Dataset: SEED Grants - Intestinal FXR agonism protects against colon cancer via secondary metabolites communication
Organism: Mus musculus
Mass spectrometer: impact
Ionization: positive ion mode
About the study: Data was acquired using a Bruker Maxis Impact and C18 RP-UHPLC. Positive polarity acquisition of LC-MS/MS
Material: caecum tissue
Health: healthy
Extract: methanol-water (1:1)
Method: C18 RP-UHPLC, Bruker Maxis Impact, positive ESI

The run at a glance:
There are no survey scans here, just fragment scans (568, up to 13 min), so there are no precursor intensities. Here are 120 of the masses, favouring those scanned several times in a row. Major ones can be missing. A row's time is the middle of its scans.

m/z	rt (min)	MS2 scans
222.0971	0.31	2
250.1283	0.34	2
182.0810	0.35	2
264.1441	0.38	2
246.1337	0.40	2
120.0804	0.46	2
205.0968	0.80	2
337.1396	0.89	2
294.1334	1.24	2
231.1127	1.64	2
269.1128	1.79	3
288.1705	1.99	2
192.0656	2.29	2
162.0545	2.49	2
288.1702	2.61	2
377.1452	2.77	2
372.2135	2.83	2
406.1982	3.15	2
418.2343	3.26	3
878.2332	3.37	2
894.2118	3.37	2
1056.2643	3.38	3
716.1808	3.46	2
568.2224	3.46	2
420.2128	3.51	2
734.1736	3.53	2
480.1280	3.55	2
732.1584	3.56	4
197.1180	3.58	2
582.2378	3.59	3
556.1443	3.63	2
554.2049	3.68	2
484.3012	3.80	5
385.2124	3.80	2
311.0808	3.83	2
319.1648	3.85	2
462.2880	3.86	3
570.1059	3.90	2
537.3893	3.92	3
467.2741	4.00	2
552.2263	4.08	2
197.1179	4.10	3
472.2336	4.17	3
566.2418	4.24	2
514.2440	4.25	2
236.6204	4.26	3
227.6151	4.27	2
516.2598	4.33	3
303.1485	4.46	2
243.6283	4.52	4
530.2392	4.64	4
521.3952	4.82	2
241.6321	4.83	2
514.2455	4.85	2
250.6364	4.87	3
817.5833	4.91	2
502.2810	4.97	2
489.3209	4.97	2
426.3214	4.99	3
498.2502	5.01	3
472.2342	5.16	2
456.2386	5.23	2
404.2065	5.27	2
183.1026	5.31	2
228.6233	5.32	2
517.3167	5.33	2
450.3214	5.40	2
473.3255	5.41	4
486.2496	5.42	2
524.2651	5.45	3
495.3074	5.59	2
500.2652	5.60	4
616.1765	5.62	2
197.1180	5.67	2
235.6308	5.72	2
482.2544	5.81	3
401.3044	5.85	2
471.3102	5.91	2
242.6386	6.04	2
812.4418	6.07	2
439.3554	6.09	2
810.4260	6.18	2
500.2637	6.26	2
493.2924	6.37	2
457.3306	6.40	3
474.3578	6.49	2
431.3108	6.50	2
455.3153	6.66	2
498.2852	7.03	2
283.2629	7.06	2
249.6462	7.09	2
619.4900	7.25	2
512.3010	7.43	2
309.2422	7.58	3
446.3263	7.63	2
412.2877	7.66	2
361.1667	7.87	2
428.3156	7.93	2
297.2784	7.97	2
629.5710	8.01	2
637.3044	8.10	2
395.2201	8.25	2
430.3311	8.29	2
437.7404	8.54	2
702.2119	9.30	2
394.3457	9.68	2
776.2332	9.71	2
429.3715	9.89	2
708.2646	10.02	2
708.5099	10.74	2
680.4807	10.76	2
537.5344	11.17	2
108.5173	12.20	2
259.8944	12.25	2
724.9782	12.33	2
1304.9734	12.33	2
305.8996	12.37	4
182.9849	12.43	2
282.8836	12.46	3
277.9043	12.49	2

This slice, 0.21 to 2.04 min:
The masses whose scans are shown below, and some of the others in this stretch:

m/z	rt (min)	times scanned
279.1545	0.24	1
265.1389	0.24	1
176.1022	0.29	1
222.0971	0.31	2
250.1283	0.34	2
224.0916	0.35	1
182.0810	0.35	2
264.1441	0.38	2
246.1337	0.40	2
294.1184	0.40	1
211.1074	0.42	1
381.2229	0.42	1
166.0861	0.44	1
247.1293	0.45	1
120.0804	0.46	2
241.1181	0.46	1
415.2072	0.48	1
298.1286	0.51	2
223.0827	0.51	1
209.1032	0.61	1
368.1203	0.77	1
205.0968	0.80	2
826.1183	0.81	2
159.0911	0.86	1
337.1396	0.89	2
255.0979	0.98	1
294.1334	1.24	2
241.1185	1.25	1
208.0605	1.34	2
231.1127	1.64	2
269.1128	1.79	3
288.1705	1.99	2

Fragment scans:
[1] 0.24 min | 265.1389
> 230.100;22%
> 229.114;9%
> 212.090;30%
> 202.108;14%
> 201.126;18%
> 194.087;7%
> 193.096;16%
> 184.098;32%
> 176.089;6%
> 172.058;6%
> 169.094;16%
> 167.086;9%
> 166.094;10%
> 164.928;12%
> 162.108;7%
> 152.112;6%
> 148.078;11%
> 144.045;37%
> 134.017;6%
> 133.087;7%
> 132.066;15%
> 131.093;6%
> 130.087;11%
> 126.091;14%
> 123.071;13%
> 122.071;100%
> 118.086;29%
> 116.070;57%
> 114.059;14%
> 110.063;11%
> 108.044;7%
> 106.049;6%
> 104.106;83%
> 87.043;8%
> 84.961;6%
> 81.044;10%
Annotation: Tentative composition C10H21N2O6+. A better scan would help confirm this.

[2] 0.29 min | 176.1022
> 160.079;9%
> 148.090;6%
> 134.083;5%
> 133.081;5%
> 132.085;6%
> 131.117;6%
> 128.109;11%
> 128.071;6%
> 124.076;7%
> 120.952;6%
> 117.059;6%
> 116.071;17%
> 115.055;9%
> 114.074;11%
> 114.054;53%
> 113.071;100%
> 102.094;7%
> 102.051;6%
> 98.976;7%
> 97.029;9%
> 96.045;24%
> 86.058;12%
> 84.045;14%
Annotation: Ion C6H14N3O3+, likely [M+H]+ of C6H13N3O3; structure open. (p = 0.86). Class: Carboxylic acids and derivatives. A better scan would help confirm this.
Peak assignments: 116.071 = C5H10NO2+ (loss of CH4N2O); 113.071 = C5H9N2O+ (loss of CH5NO2); 97.029 = C5H5O2+; 96.045 = C5H6NO+; 84.045 = C4H6NO+ (loss of C2H8N2O2)
Structure candidates for C6H13N3O3 [M+H]+, most likely first: Citrulline, NC(=O)NCCCC(N)C(=O)O 0.25; 5-Guanidino-2-hydroxypentanoic acid, N=C(N)NCCCC(O)C(=O)O 0.06; not listed 0.69

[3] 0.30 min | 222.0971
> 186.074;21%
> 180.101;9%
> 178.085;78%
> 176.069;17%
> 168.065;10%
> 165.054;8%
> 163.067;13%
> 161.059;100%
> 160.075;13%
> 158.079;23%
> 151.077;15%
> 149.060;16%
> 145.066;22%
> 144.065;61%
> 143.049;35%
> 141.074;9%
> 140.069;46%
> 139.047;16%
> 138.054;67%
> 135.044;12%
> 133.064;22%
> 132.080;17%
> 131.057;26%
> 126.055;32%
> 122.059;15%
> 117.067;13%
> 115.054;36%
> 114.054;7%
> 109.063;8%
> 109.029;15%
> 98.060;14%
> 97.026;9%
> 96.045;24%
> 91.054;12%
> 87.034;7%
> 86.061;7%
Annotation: Ion C8H16NO6+, likely [M+H]+ of C8H15NO6; structure open.

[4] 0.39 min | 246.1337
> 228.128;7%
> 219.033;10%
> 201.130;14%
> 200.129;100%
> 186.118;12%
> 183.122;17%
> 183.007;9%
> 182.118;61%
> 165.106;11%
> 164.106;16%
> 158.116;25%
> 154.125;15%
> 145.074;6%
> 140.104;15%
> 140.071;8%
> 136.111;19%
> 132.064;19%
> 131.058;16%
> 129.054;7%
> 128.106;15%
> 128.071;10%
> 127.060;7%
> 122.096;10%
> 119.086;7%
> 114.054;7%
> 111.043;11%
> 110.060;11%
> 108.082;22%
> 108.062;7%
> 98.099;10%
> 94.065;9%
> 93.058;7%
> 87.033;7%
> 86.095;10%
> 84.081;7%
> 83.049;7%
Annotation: Ion formula C11H20NO5+; adduct and structure open. A better scan would help confirm this.

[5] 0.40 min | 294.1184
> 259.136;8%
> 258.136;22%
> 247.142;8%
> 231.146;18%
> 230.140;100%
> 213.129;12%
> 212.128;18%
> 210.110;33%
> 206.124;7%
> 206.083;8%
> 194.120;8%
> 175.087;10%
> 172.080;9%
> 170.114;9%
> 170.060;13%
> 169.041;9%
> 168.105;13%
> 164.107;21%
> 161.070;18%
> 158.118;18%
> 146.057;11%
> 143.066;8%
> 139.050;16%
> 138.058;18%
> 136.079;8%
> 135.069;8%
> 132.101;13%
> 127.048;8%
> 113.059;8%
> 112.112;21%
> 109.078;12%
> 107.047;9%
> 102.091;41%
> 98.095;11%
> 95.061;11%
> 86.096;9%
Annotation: Ion formula C11H20NO8+; adduct and structure open. A better scan would help confirm this.

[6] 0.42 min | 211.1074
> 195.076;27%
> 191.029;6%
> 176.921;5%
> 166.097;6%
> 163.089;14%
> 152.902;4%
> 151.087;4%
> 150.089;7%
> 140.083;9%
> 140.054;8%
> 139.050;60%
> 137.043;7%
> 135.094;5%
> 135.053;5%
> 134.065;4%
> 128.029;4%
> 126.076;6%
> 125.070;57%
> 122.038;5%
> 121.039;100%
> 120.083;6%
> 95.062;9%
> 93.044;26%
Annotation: Ion C10H15N2O3+, likely [M+H]+ of C10H14N2O3; structure open. (p = 0.81).
Peak assignments: 195.076 = C9H11N2O3+ (loss of CH4); 151.087 = C8H11N2O+ (loss of C2H4O2); 139.050 = C6H7N2O2+ (loss of C4H8O); 125.070 = C6H9N2O+ (loss of C4H6O2); 121.039 = C6H5N2O+ (loss of C4H10O2); 93.044 = C5H5N2+ (loss of C5H10O3)

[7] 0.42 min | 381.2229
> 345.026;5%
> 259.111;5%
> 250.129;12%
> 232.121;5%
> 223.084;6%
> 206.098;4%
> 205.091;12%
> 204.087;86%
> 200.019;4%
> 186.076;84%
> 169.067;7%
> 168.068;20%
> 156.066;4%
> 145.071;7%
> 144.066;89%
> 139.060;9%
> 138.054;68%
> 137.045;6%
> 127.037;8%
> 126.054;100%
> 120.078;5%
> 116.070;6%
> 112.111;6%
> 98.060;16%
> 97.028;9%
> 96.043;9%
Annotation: Tentative composition C16H33N2O8+. (p = 0.67). Class: Organooxygen compounds.
Peak assignments: 250.129 = C10H20NO6+ (loss of C6H13NO2); 204.087 = C8H14NO5+ (loss of C8H19NO3); 200.019 = C7H6NO6+; 186.076 = C8H12NO4+; 168.068 = C11H8N2+•; 156.066 = C7H10NO3+; 144.066 = C6H10NO3+; 138.054 = C7H8NO2+; 137.045 = C4H9O5+; 126.054 = C6H8NO2+; 116.070 = C5H10NO2+; 98.060 = C5H8NO+; 97.028 = C5H5O2+

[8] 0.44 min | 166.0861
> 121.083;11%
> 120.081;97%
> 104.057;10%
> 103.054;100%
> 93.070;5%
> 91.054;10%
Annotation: [M+H]+ of C9H11NO2; best candidate, uncertain: Phenylalanine, NC(Cc1ccccc1)C(=O)O. (p = 0.67).
Peak assignments: 120.081 = C8H10N+ (loss of CH2O2); 103.054 = C8H7+ (loss of CH5NO2); 93.070 = C7H9+ (loss of C2H3NO2); 91.054 = C7H7+ (loss of C2H5NO2)
Structure candidates for C9H11NO2 [M+H]+, most likely first: Phenylalanine, NC(Cc1ccccc1)C(=O)O 0.67; not listed 0.33

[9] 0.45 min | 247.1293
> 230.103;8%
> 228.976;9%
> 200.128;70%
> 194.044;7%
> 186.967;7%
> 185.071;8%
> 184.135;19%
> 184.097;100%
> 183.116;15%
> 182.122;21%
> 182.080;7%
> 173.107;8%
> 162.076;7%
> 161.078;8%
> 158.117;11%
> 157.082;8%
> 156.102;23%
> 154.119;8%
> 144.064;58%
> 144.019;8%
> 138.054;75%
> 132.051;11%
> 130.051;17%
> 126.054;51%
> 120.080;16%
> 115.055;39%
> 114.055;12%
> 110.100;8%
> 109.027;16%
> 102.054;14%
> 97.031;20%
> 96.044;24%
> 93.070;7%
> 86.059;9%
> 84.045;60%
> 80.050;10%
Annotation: Tentative composition C10H19N2O5+. (p = 0.52).
Peak assignments: 230.103 = C10H16NO5+ (loss of NH3); 184.097 = C9H14NO3+ (loss of CH5NO2); 182.080 = C9H12NO3+; 162.076 = C6H12NO4+ (loss of C4H7NO); 158.117 = C8H16NO2+ (loss of C2H3NO3); 156.102 = C8H14NO2+ (loss of C2H5NO3); 138.054 = C7H8NO2+; 126.054 = C6H8NO2+ (loss of C4H11NO3); 120.080 = C8H10N+; 115.055 = C9H7+; 114.055 = C5H8NO2+ (loss of C5H11NO3); 96.044 = C5H6NO+ (loss of C5H13NO4); 93.070 = C7H9+ (loss of C3H10N2O5); 86.059 = C4H8NO+ (loss of C6H11NO4); 84.045 = C4H6NO+ (loss of C6H13NO4)
Structure candidates, most likely first: gamma-glutamylvaline, CC(C)C(NC(=O)CCC(N)C(=O)O)C(=O)O as [M+H]+ 0.08; CC(=O)NC1C(OCCN)OC(CO)C(O)C1O as [M+H-H2O]+ 0.03; not listed 0.89

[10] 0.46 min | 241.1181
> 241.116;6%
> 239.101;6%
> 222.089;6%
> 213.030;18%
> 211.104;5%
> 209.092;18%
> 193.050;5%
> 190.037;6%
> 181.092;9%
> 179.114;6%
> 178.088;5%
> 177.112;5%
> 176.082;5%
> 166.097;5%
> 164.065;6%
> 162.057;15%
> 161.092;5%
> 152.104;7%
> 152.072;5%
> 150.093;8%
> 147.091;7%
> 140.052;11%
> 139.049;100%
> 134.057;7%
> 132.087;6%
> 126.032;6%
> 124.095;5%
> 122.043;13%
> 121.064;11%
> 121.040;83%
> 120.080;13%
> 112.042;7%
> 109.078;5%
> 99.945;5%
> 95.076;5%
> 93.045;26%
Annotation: Tentative composition C11H17N2O4+. (p = 0.54).
Peak assignments: 241.116 = precursor; 209.092 = C10H13N2O3+ (loss of CH4O); 161.092 = C6H13N2O3+ (loss of C5H4O); 147.091 = C9H11N2+ (loss of C2H6O4); 139.049 = C6H7N2O2+ (loss of C5H10O2); 121.064 = C8H9O+ (loss of C3H8N2O3); 120.080 = C8H10N+ (loss of C3H7NO4); 93.045 = C5H5N2+ (loss of C6H12O4)

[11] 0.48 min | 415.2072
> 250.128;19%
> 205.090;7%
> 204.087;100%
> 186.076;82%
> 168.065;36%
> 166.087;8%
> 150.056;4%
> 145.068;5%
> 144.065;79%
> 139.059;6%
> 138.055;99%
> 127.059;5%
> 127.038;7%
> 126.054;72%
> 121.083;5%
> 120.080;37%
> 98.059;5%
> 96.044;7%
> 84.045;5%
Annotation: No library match. No formula scored well. Fragments with one fitting formula: 144.065 C6H10NO3+, 138.055 C7H8NO2+, 120.080 C8H10N+, 96.044 C5H6NO+, 84.045 C4H6NO+. Often a marker: 120.080 (phenylalanine immonium); isomers are possible.

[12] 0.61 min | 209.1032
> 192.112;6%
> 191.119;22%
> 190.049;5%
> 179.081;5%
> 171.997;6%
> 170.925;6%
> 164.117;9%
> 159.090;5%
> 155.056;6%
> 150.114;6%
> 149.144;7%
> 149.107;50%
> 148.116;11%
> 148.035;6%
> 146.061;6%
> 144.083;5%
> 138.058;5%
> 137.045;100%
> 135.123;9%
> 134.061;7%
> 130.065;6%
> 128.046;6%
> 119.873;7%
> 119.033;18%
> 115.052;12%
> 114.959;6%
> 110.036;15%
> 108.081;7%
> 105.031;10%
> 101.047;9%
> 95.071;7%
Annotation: Ion C9H13N4O2+, likely [M+H]+ of C9H12N4O2; structure open.

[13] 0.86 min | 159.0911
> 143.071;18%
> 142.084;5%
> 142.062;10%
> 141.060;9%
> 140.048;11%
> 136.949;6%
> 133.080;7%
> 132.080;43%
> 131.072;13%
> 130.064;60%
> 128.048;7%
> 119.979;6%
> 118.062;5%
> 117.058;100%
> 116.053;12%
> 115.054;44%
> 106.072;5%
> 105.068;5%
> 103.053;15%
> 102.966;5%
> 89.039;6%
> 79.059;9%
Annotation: Ion C10H11N2+, likely [M+H]+ of C10H10N2; structure open. (p = 0.88). Class: Indoles and derivatives. A better scan would help confirm this.
Peak assignments: 132.080 = C9H10N+ (loss of HCN); 131.072 = C9H9N+•; 130.064 = C9H8N+ (loss of CH3N); 117.058 = C8H7N+•; 115.054 = C9H7+ (loss of CH4N2); 103.053 = C8H7+ (loss of C2H4N2)
Structure candidates for C10H10N2 [M+H]+, most likely first: 1,2,3,4-tetrahydropyrrolo[2,3-b]indole, c1ccc2c3c([nH]c2c1)NCC3 0.35; 3-(aziridin-2-yl)-1H-indole, c1ccc2c(C3CN3)c[nH]c2c1 0.13; 2-(1H-indol-3-yl)ethanimine, N=CCc1c[nH]c2ccccc12 0.07; not listed 0.45

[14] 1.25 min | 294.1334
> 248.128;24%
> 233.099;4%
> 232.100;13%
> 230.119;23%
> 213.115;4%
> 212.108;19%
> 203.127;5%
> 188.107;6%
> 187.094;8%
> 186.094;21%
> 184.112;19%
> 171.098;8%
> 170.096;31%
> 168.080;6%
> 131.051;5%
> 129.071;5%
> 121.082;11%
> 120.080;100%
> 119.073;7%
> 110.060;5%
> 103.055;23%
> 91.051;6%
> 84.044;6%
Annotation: Ion formula C15H20NO5+; adduct and structure open. A better scan would help confirm this. (p = 0.94).
Peak assignments: 248.128 = C14H18NO3+ (loss of CH2O2); 188.107 = C12H14NO+ (loss of C3H6O4); 184.112 = C13H14N+ (loss of C2H6O5); 170.096 = C12H12N+ (loss of C3H8O5); 168.080 = C12H10N+; 120.080 = C8H10N+ (loss of C7H10O5); 110.060 = C6H8NO+ (loss of C9H12O4); 84.044 = C4H6NO+

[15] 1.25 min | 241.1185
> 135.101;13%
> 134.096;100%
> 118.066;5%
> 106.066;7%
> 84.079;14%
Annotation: Tentative composition C11H17N2O4+. A better scan would help confirm this. (p = 0.75).
Peak assignments: 134.096 = C9H12N+ (loss of C2H5NO4)

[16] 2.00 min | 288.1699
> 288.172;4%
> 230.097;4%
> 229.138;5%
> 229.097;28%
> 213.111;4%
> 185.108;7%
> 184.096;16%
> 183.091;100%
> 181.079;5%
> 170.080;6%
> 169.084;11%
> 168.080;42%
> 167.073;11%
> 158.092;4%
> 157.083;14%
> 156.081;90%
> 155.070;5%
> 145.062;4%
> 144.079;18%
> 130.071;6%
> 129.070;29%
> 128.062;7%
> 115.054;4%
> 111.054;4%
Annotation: Tentative composition C16H22N3O2+. (p = 0.62).
Peak assignments: 288.172 = precursor; 229.097 = C13H13N2O2+ (loss of C3H9N); 183.091 = C12H11N2+ (loss of C4H11NO2); 168.080 = C12H10N+ (loss of C4H12N2O2); 167.073 = C12H9N+•; 158.092 = C6H12N3O2+ (loss of C10H10); 156.081 = C11H10N+ (loss of C5H12N2O2); 129.070 = C10H9+ (loss of C6H13N3O2); 115.054 = C9H7+ (loss of C7H15N3O2)

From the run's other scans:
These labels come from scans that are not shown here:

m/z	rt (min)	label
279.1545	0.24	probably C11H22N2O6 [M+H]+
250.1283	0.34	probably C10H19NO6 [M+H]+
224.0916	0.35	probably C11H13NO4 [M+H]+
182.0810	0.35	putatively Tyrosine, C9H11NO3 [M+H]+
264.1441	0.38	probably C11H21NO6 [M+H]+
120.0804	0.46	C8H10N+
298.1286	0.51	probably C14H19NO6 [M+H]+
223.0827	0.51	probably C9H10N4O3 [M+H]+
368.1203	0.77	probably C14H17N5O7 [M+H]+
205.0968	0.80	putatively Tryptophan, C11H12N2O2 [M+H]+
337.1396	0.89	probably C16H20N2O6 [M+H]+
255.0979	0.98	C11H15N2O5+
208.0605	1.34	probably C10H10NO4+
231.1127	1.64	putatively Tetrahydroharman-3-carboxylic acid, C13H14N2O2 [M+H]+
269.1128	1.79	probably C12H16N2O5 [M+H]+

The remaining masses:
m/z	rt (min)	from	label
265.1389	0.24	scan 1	tentatively C10H21N2O6+
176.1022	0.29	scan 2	probably C6H13N3O3 [M+H]+
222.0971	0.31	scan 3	probably C8H15NO6 [M+H]+
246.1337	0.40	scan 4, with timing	probably [M+H-H2O]+ of the molecule that gives 264.1441 (C11H21NO6)
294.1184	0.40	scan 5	probably C11H20NO8+
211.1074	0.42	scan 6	probably C10H14N2O3 [M+H]+
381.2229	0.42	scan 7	tentatively C16H33N2O8+
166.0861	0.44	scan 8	tentatively Phenylalanine, C9H11NO2 [M+H]+
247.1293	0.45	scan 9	tentatively C10H19N2O5+
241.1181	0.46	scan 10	tentatively C11H17N2O4+
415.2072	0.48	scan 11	no label
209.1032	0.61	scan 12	probably C9H12N4O2 [M+H]+
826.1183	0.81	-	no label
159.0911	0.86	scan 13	probably C10H10N2 [M+H]+
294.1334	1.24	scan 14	probably C15H20NO5+
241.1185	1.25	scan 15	tentatively C11H17N2O4+
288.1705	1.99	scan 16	tentatively C16H22N3O2+

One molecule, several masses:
- At 0.38 min, 2 masses probably come from one molecule, C11H21NO6: 264.1441 [M+H]+ and 246.1337 [M+H-H2O]+.